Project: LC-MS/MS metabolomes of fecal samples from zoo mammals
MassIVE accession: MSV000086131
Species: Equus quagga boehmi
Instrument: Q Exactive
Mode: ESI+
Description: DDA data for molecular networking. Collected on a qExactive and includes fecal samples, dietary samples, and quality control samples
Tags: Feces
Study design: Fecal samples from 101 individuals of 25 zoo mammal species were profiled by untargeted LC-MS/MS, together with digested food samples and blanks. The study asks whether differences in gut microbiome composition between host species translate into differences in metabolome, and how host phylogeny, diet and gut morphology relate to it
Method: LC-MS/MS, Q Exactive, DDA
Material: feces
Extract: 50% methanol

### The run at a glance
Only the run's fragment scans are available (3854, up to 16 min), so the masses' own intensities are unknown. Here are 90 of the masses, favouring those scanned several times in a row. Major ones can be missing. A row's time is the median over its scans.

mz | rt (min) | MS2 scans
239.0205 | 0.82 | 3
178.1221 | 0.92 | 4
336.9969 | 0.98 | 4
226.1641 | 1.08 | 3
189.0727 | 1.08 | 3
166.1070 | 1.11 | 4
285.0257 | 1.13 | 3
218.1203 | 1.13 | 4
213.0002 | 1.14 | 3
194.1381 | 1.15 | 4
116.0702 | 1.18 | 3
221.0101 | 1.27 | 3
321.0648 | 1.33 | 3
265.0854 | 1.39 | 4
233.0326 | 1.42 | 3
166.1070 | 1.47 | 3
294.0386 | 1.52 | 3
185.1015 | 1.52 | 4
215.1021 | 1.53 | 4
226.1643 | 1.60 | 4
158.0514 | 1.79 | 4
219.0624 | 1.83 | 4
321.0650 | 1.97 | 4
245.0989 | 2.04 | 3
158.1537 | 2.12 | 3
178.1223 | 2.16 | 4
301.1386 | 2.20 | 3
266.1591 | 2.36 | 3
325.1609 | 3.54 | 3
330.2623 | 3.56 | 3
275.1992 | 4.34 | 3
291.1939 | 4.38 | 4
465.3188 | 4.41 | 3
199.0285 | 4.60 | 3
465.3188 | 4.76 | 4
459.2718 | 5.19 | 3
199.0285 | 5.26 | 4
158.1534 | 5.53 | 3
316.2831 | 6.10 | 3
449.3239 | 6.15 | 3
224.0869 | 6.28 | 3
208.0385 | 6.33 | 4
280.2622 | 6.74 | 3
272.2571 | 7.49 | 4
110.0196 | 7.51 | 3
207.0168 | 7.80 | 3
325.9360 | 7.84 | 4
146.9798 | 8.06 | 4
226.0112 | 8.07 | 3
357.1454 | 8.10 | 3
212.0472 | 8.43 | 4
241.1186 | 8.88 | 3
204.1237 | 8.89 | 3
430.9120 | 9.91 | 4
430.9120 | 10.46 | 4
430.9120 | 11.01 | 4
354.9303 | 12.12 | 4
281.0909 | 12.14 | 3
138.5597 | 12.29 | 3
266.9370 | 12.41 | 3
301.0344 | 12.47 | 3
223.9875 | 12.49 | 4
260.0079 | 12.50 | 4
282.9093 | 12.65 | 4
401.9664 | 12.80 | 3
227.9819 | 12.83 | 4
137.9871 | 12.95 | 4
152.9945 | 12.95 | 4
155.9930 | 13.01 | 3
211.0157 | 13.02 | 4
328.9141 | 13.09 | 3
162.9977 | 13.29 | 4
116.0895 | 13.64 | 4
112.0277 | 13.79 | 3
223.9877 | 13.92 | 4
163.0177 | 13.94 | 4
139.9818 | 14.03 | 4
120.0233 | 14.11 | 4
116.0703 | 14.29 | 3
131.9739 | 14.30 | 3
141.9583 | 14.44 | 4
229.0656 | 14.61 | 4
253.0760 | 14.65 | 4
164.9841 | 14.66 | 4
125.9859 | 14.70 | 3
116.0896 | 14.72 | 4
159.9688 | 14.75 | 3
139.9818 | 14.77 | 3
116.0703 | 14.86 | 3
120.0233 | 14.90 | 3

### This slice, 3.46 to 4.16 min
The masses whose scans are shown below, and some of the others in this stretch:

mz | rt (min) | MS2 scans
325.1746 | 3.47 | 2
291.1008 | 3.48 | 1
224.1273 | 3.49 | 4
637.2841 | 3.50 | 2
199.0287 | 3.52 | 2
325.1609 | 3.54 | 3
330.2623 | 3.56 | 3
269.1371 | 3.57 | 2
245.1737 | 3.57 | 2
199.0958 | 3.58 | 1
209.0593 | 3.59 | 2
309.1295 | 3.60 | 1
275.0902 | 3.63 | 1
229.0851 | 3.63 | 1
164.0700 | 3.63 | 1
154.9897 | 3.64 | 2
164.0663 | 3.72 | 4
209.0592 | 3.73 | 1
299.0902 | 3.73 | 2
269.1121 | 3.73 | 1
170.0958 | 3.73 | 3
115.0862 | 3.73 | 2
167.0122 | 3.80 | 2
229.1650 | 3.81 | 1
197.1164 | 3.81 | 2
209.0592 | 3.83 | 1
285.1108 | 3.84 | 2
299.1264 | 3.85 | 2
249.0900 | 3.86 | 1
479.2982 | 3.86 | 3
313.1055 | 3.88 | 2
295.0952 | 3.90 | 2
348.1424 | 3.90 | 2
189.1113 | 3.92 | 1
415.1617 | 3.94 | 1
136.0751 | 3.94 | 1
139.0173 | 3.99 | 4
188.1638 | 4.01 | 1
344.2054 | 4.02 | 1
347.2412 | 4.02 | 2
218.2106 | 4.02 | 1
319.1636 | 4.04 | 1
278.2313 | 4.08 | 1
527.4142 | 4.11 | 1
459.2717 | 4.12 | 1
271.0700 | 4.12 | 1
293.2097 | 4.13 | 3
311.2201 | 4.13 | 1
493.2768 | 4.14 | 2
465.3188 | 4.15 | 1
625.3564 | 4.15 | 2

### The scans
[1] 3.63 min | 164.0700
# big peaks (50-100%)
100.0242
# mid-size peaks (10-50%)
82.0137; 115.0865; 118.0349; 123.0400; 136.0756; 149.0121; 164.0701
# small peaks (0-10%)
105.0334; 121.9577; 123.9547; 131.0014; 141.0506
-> Composition C9H10NO2+; not identified further. This ion alone may not settle the call. Much of the strong signal is not assigned to this ion.

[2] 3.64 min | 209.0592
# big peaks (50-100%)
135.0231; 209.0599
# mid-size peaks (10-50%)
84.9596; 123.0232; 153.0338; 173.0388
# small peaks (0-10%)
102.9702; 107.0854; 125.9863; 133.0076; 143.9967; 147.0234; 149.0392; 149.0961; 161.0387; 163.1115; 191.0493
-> Tentative composition C14H9O2+. May be an in-source fragment. Confidence 0.89.

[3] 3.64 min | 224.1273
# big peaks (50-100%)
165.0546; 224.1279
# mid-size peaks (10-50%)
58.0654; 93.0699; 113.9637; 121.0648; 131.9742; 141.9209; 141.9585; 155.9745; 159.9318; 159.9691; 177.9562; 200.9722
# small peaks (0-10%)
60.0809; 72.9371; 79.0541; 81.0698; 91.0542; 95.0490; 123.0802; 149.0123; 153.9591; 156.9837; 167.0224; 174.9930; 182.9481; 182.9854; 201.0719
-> Composition C12H18NO3+; not identified further. This scan alone may not settle the call.

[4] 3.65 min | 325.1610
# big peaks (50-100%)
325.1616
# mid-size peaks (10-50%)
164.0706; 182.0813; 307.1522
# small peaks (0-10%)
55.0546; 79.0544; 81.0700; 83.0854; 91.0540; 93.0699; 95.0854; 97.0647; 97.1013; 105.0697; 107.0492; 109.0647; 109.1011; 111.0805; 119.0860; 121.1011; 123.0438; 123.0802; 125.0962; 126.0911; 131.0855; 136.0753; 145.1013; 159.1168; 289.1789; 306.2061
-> Tentative composition C15H26NaO6+.

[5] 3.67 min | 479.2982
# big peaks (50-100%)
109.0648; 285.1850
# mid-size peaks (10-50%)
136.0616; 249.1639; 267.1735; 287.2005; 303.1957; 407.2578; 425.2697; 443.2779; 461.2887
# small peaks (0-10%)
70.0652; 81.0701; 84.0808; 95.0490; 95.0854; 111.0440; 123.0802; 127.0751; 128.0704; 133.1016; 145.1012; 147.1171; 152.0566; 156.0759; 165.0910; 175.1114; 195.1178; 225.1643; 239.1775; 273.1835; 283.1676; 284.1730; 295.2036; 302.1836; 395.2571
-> Likely formula C27H42O7 ([M+H]+, ion C27H43O7+). Confidence 0.81. Class: Steroids and steroid derivatives.
Peak formulas, by exact mass:
81.0701: C6H9+
95.0490: C6H7O+
95.0854: C7H11+
109.0648: C7H9O+
111.0440: C6H7O2+
123.0802: C8H11O+
127.0751: C7H11O2+
133.1016: C10H13+
145.1012: C11H13+
147.1171: C11H15+
165.0910: C10H13O2+
175.1114: C12H15O+
225.1643: C17H21+
249.1639: C19H21+
285.1850: C19H25O2+
287.2005: C19H27O2+
303.1957: C19H27O3+
395.2571: C26H35O3+
407.2578: C27H35O3+
425.2697: C27H37O4+
443.2779: C27H39O5+
461.2887: C27H41O6+

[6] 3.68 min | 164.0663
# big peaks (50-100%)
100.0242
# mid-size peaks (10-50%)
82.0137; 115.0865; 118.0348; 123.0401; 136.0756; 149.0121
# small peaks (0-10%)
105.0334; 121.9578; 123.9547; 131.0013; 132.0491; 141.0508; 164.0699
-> Formula: undetermined. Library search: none.

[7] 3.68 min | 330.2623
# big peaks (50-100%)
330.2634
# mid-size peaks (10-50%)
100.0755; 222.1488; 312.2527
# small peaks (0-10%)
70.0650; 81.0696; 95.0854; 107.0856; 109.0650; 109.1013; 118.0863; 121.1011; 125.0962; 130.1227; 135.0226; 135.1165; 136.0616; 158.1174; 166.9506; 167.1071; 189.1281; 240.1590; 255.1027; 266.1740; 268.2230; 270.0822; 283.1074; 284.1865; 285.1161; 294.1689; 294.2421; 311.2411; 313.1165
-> Likely formula C18H35NO4 ([M+H]+, ion C18H36NO4+). Confidence 0.74.
Peak formulas, by exact mass:
70.0650: C4H8N+
81.0696: C6H9+
95.0854: C7H11+
100.0755: C5H10NO+
107.0856: C8H11+
109.0650: C7H9O+
109.1013: C8H13+
118.0863: C5H12NO2+
121.1011: C9H13+
125.0962: C8H13O+
130.1227: C7H16NO+
135.1165: C10H15+
158.1174: C8H16NO2+
167.1071: C10H15O2+
294.2421: C18H32NO2+
312.2527: C18H34NO3+
330.2634: precursor

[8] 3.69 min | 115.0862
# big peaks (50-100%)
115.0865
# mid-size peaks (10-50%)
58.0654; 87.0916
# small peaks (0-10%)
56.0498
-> Tentatively 1,3-Dimethyl-2-imidazolidinone, CN1CCN(C)C1=O (C5H10N2O, [M+H]+). Confidence 0.68.
Peak formulas, by exact mass:
56.0498: C3H6N+
58.0654: C3H8N+
87.0916: C4H11N2+
115.0865: precursor
Possible structures for C5H10N2O [M+H]+ (probability):
68% 1,3-Dimethyl-2-imidazolidinone, CN1CCN(C)C1=O
7% 1-methylpiperazin-2-one, CN1CCNCC1=O
25% not listed

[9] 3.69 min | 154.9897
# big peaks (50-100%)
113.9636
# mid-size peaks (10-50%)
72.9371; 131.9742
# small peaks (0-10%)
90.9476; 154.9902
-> Likely inorganic or metal-containing ion. Confidence 0.80.

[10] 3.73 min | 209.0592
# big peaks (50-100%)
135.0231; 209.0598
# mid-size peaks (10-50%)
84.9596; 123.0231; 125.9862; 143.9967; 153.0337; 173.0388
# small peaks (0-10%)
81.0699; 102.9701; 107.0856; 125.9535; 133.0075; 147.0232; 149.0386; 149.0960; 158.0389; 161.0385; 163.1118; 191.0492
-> Mass differences fit H2O to 191.0492, 2 H2O to 173.0388. Formula: undetermined. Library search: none.

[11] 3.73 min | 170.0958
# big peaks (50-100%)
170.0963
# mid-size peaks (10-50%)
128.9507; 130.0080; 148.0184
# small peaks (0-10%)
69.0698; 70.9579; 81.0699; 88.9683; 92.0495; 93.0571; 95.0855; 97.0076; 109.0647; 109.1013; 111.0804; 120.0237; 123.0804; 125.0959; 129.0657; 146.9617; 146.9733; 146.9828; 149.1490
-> Tentative composition C12H12N+.

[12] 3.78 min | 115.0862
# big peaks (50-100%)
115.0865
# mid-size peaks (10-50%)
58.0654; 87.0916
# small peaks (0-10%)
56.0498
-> Tentatively 1,3-Dimethyl-2-imidazolidinone, CN1CCN(C)C1=O (C5H10N2O, [M+H]+). Confidence 0.68.
Peak formulas, by exact mass:
56.0498: C3H6N+
58.0654: C3H8N+
87.0916: C4H11N2+
115.0865: precursor
Possible structures for C5H10N2O [M+H]+ (probability):
68% 1,3-Dimethyl-2-imidazolidinone, CN1CCN(C)C1=O
7% 1-methylpiperazin-2-one, CN1CCNCC1=O
25% not listed

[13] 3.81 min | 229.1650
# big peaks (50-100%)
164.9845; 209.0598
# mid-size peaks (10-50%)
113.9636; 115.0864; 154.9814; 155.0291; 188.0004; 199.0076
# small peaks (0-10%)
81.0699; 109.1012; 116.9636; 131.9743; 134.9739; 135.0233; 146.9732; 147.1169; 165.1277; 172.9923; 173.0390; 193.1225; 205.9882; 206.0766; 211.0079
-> Composition C10H21N4O2+; not identified further. This scan alone may not settle the call. Much of the strong signal is not assigned to this ion.

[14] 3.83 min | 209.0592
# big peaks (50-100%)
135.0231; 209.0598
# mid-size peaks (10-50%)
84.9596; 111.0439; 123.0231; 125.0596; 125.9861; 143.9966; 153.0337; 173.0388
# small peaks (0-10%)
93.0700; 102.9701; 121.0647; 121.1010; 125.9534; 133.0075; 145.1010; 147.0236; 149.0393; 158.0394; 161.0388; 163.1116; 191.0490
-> Mass differences fit H2O to 191.0490, 2 H2O to 173.0388. By mass alone: 121.0647 C8H9O+. Formula: undetermined. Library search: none.

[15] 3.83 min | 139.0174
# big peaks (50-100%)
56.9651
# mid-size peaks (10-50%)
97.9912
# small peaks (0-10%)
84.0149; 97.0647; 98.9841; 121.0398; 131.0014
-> Reads as calcium adduct ion (CaC4H7N2O+). Confidence 0.92.

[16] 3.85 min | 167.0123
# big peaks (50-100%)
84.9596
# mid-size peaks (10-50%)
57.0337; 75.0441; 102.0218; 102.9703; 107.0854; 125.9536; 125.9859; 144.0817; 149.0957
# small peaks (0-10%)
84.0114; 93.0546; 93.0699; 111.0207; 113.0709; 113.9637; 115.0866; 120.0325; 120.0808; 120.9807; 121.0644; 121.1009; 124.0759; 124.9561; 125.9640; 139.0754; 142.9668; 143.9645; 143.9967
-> Reads as calcium adduct ion (CaC5H7N2O2+). Confidence 0.60.

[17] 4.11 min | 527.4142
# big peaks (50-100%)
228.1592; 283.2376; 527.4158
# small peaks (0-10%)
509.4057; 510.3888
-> Likely formula C28H54N4O5 ([M+H]+, ion C28H55N4O5+). Confidence 0.98. Class: Fatty Acyls.
Peak formulas, by exact mass:
228.1592: C12H22NO3+
283.2376: C16H31N2O2+
509.4057: C28H53N4O4+
510.3888: C28H52N3O5+
527.4158: precursor

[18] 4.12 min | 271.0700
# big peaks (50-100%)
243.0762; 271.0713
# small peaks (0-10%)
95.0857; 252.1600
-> Likely formula C14H10N2O4 ([M+H]+, ion C14H11N2O4+). Confidence 0.94.
Peak formulas, by exact mass:
243.0762: C13H11N2O3+
271.0713: precursor

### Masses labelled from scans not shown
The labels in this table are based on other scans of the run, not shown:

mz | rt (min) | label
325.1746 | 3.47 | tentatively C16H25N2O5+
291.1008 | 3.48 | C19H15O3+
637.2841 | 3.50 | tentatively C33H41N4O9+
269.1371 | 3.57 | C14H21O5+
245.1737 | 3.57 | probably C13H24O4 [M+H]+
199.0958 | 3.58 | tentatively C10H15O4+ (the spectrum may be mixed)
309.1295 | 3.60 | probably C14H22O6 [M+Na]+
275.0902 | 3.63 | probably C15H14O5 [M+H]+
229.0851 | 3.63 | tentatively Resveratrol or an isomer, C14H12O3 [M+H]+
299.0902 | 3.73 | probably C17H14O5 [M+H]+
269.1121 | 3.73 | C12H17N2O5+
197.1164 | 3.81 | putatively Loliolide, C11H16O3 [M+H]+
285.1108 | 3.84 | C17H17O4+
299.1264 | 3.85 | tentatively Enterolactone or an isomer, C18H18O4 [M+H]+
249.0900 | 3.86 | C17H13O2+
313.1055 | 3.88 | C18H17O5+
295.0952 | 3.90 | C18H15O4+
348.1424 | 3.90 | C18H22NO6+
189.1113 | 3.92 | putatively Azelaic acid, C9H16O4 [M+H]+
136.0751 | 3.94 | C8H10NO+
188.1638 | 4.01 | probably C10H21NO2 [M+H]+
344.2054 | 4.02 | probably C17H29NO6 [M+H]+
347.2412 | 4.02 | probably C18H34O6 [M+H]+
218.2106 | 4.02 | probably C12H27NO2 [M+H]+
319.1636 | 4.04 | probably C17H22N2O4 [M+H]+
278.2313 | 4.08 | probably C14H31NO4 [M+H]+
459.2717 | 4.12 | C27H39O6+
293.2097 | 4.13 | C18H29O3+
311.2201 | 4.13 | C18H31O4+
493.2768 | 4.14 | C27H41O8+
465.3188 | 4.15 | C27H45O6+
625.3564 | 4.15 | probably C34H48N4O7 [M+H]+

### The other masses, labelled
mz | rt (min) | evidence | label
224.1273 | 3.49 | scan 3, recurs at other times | probably C12H18NO3+ (perhaps background, or a peak's tail)
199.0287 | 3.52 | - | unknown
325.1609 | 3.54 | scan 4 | tentatively C15H26NaO6+
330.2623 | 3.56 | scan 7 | probably C18H35NO4 [M+H]+
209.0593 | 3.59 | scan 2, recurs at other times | tentatively C14H9O2+ (perhaps background, or a peak's tail)
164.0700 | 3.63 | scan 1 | probably C9H10NO2+ (the spectrum may be mixed)
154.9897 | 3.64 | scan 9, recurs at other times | probably an inorganic or metal-containing ion (perhaps background, or a peak's tail)
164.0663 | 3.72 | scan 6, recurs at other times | unknown (perhaps background, or a peak's tail)
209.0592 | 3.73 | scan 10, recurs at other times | unknown (perhaps background, or a peak's tail)
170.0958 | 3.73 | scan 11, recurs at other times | tentatively C12H12N+ (perhaps background, or a peak's tail)
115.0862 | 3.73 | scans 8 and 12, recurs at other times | tentatively 1,3-Dimethyl-2-imidazolidinone, C5H10N2O [M+H]+ (perhaps background, or a peak's tail)
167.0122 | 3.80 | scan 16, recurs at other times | probably a calcium adduct ion (perhaps background, or a peak's tail)
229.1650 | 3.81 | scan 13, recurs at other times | probably C10H21N4O2+ (the spectrum may be mixed) (perhaps background, or a peak's tail)
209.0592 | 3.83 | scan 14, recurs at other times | unknown (perhaps background, or a peak's tail)
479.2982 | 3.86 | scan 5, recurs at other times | probably C27H42O7 [M+H]+ (perhaps background, or a peak's tail)
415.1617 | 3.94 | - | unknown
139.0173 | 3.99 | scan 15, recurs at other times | probably a calcium adduct ion (perhaps background, or a peak's tail)
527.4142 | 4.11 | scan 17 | probably C28H54N4O5 [M+H]+
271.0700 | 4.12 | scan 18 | probably C14H10N2O4 [M+H]+